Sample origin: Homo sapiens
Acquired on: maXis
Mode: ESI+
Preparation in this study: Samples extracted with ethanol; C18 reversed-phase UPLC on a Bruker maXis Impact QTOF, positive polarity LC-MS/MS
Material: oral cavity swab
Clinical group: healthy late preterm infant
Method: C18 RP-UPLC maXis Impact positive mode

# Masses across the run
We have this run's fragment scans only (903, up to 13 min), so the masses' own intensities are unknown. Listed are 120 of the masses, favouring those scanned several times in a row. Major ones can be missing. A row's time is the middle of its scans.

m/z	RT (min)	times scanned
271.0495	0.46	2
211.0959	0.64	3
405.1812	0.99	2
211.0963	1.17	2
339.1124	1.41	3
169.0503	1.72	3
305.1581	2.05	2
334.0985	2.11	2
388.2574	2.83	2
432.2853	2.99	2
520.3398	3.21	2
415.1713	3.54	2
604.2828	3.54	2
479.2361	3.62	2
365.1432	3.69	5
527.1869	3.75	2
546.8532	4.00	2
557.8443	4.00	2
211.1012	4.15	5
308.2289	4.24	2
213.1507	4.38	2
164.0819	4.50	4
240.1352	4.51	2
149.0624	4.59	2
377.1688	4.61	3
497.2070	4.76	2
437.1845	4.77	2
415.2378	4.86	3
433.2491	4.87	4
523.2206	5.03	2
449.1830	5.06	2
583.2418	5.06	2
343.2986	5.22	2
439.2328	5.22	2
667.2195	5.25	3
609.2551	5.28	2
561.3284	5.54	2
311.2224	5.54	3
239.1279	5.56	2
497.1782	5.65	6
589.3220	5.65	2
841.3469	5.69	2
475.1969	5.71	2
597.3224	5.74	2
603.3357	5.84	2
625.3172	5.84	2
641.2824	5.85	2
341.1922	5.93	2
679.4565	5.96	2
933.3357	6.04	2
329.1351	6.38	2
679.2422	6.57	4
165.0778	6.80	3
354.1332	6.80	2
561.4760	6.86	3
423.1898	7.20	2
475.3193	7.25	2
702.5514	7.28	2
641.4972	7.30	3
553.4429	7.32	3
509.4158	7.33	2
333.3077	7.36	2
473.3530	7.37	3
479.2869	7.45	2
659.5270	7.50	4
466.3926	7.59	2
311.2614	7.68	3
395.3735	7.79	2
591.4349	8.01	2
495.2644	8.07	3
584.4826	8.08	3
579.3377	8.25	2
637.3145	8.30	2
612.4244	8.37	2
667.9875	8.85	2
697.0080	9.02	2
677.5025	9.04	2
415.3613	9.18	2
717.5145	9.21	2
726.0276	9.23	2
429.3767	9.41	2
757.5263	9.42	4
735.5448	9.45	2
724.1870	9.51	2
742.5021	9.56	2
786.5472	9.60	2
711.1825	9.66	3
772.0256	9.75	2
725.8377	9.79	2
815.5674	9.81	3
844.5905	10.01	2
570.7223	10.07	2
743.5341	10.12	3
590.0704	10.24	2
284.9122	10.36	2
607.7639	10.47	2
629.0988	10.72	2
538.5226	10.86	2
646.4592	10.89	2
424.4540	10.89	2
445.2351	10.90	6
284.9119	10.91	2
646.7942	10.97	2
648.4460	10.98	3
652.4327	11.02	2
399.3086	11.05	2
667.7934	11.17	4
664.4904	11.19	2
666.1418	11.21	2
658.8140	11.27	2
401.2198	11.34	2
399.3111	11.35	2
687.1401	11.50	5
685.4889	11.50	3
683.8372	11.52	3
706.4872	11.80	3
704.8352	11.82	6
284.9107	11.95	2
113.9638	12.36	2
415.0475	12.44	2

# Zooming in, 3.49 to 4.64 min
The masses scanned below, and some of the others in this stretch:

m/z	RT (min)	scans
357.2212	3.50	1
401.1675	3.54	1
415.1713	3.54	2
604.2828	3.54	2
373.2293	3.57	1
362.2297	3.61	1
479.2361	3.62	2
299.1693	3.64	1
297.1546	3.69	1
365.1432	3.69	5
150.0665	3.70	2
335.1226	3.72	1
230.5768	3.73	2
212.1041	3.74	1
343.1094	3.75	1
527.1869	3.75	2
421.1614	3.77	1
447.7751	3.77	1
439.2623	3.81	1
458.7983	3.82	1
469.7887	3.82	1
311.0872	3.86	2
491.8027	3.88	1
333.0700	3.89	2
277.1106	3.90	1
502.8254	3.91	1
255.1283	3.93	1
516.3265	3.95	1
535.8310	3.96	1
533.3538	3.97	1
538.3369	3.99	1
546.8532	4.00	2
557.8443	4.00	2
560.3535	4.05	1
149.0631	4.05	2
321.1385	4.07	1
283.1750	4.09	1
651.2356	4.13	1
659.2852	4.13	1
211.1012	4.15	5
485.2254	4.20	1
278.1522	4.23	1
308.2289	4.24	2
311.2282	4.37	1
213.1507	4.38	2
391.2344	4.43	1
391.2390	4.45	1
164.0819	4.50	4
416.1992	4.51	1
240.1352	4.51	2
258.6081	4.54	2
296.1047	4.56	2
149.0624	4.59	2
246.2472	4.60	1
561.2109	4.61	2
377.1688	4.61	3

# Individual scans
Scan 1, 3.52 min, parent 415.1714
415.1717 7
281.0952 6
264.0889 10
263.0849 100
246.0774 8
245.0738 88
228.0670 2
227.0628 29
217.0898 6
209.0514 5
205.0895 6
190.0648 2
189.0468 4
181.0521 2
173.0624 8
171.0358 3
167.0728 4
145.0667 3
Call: Candidate ion formulas, none certain: C22H27N2O4S+, score 0.11.

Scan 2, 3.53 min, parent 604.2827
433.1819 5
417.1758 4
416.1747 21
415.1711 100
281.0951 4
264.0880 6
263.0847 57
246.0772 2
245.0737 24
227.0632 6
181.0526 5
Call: Tentative composition C30H39N5NaO7+. This ion alone may not settle the call. Confidence 0.74.

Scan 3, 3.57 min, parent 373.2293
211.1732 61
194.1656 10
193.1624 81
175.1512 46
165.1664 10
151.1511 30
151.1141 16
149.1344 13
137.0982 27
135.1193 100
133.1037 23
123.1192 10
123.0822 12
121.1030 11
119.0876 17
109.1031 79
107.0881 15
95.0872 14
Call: Fragments with one fitting formula: 165.1664 C12H21+, 149.1344 C11H17+, 135.1193 C10H15+, 123.1192 C9H15+, 121.1030 C9H13+, 109.1031 C8H13+, 95.0872 C7H11+.

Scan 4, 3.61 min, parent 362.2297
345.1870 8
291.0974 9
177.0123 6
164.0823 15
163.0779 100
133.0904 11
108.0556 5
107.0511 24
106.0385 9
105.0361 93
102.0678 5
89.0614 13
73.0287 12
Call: Fragments with one fitting formula: 89.0614 C4H9O2+, 73.0287 C3H5O2+.

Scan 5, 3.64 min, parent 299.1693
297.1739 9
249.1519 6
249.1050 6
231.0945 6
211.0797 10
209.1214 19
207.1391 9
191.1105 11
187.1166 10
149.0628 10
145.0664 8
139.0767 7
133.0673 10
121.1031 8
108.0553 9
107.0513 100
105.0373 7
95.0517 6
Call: Fragments with one fitting formula: 121.1031 C9H13+. Candidate ion formulas, none certain: C16H27O3S+, score 0.11.

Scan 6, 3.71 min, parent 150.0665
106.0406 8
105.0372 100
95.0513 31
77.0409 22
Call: Likely formula C7H7N3O ([M+H]+, ion C7H8N3O+). Much of the strong signal is not assigned to this ion.

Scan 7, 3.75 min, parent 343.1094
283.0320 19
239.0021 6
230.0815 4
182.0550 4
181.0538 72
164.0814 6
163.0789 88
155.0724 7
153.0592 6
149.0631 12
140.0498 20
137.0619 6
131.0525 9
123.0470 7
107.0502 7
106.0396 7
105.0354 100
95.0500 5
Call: Candidate ion formulas, none certain: C18H16FN2O4+, score 0.74. Top candidate: [M+H]+ of C18H15FN2O4. Under C18H16FN2O4+: assigned product ions: 149.0631 C6H10FO3+, 131.0525 C6H8FO2+, 123.0470 C4H8FO3+.

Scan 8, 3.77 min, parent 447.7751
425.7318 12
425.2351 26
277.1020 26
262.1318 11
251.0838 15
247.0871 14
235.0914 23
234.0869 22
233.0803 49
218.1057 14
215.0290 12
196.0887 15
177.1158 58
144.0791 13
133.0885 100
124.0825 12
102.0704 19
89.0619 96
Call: Fragments with one fitting formula: 89.0619 C4H9O2+.

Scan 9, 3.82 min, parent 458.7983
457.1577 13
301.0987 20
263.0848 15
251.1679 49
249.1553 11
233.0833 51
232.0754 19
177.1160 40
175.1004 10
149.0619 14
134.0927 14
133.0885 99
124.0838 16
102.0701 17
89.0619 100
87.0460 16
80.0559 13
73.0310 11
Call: Fragments with one fitting formula: 89.0619 C4H9O2+, 87.0460 C4H7O2+.

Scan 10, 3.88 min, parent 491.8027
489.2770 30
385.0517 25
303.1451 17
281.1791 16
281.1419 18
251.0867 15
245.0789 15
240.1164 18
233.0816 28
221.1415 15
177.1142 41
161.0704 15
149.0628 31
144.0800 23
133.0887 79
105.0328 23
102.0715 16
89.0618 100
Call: Fragments with one fitting formula: 89.0618 C4H9O2+.

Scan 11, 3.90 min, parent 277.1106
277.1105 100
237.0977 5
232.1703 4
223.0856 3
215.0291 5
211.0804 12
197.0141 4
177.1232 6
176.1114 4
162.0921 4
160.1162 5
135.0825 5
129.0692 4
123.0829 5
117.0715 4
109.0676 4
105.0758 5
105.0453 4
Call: Tentative composition C15H17O5+. This scan alone may not settle the call.

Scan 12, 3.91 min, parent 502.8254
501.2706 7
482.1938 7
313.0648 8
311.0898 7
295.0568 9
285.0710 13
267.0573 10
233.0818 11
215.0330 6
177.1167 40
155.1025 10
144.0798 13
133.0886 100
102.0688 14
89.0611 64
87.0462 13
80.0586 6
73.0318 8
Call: Fragments with one fitting formula: 89.0611 C4H9O2+, 87.0462 C4H7O2+.

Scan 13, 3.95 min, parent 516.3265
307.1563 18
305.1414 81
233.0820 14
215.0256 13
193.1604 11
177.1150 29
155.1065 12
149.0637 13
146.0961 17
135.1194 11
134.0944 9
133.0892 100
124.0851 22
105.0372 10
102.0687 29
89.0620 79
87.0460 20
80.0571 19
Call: Fragments with one fitting formula: 135.1194 C10H15+, 89.0620 C4H9O2+, 87.0460 C4H7O2+.

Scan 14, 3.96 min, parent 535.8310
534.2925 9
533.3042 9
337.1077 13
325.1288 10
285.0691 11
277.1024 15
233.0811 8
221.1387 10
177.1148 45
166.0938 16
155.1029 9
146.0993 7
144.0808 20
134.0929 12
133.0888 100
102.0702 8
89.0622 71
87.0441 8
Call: Fragments with one fitting formula: 87.0441 C4H7O2+.

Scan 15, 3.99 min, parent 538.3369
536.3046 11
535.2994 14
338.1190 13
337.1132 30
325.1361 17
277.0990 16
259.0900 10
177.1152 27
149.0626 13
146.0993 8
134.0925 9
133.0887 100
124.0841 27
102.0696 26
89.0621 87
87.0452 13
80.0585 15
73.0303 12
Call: Fragments with one fitting formula: 89.0621 C4H9O2+, 87.0452 C4H7O2+, 73.0303 C3H5O2+.

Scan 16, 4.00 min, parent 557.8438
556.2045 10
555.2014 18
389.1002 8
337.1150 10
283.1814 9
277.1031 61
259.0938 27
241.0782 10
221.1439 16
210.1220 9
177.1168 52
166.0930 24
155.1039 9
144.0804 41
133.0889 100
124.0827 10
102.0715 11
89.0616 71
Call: Fragments with one fitting formula: 89.0616 C4H9O2+.

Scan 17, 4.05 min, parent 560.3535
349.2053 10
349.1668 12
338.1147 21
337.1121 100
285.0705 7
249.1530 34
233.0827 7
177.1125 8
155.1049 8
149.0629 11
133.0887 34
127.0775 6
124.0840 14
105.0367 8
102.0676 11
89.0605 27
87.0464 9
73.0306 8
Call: Fragments with one fitting formula: 89.0605 C4H9O2+, 87.0464 C4H7O2+, 73.0306 C3H5O2+.

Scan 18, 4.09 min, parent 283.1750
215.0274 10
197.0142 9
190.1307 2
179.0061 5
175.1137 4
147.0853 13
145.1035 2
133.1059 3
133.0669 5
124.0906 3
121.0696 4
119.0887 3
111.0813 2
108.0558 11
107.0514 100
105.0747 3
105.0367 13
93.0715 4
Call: Candidate ion formulas, none certain: C16H27O2S+, score 0.23.

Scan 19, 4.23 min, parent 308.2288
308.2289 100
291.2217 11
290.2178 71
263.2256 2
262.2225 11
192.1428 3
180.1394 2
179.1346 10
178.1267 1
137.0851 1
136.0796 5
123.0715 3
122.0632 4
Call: Mass differences fit H2O to 290.2178, CH2O2 to 262.2225.

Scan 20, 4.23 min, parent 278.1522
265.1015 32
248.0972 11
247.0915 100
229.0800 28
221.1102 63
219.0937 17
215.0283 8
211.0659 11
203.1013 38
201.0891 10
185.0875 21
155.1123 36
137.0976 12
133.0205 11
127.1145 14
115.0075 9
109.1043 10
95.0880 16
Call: The ion is C17H21NNaO+. This ion alone may not settle the call. Much of the strong signal is not assigned to this ion.

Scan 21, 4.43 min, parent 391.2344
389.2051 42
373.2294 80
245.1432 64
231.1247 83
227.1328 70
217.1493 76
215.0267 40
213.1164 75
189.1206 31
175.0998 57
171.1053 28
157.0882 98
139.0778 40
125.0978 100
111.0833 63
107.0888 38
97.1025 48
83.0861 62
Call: Tentative composition C19H35O8+. This scan alone may not settle the call.

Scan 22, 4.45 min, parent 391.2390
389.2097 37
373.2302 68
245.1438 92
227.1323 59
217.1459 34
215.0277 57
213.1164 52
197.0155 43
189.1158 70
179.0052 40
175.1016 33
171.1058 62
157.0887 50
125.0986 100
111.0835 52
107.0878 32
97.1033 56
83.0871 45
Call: Mass differences fit H2O to 373.2302. Fragments with one fitting formula: 125.0986 C8H13O+, 107.0878 C8H11+, 97.1033 C7H13+, 83.0871 C6H11+. Candidate ion formulas, none certain: C17H35N4O4S+, score 0.11.

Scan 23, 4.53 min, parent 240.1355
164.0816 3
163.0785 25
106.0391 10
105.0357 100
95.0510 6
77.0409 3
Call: Candidate ion formulas, none certain: C11H18N3O3+, score 0.21.

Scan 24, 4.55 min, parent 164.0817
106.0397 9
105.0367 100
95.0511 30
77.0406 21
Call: Tentative composition C8H10N3O+. Much of the strong signal is not assigned to this ion.

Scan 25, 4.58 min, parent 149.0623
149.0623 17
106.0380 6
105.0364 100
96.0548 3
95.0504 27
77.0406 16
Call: Candidate ion formulas, none certain: C6H13O2S+, score 0.28.

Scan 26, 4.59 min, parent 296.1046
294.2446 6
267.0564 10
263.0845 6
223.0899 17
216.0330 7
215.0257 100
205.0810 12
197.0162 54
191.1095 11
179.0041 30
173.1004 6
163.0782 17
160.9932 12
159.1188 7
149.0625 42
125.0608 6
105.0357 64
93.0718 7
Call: Fragments with one fitting formula: 93.0718 C7H9+. Candidate ion formulas, none certain: C14H19NO4P+, score 0.48.

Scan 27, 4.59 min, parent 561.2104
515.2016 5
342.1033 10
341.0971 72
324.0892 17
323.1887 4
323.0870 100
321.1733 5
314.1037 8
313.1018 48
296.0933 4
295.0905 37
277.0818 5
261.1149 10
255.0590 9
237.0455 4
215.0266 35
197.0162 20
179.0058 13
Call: Candidate ion formulas, none certain: C27H33N2O11+, score 0.22.

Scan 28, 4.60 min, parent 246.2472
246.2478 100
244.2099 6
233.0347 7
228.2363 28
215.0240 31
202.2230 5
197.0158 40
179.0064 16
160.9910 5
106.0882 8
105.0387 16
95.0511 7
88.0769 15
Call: Mass differences fit H2O to 228.2363. Fragments with one fitting formula: 106.0882 C4H12NO2+.

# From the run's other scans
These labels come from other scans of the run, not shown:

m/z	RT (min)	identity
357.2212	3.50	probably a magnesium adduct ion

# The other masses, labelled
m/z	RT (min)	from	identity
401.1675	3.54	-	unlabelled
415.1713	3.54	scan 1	unlabelled
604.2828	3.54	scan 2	tentatively C30H39N5NaO7+
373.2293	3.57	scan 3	unlabelled
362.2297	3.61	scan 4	unlabelled
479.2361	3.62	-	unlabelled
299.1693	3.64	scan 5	unlabelled
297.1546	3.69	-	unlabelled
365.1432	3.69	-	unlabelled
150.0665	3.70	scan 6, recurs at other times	probably C7H7N3O [M+H]+ (the spectrum may be mixed) (perhaps background, or a peak's tail)
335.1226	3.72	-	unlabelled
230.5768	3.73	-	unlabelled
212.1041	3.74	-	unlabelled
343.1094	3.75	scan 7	unlabelled
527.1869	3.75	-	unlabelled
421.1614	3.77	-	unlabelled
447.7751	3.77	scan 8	unlabelled
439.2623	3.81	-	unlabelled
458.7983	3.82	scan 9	unlabelled
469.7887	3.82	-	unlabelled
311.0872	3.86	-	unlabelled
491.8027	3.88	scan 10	unlabelled
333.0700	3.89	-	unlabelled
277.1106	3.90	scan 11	tentatively C15H17O5+
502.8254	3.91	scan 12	unlabelled
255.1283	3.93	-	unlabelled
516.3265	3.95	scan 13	unlabelled
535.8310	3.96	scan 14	unlabelled
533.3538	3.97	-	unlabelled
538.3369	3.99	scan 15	unlabelled
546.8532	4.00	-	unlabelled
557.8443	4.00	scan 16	unlabelled
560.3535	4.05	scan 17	unlabelled
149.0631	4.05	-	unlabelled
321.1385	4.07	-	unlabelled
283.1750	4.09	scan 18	unlabelled
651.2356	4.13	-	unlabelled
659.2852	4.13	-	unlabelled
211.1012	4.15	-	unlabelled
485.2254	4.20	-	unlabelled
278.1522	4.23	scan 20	probably C17H21NNaO+ (the spectrum may be mixed)
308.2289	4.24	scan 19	unlabelled
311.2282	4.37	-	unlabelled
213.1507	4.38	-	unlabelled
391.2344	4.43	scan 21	tentatively C19H35O8+
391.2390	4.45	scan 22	unlabelled
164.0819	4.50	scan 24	tentatively C8H10N3O+ (the spectrum may be mixed)
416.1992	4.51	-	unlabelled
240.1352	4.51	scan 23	unlabelled
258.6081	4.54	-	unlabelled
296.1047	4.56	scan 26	unlabelled
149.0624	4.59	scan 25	unlabelled
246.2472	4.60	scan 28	unlabelled
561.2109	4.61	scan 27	unlabelled
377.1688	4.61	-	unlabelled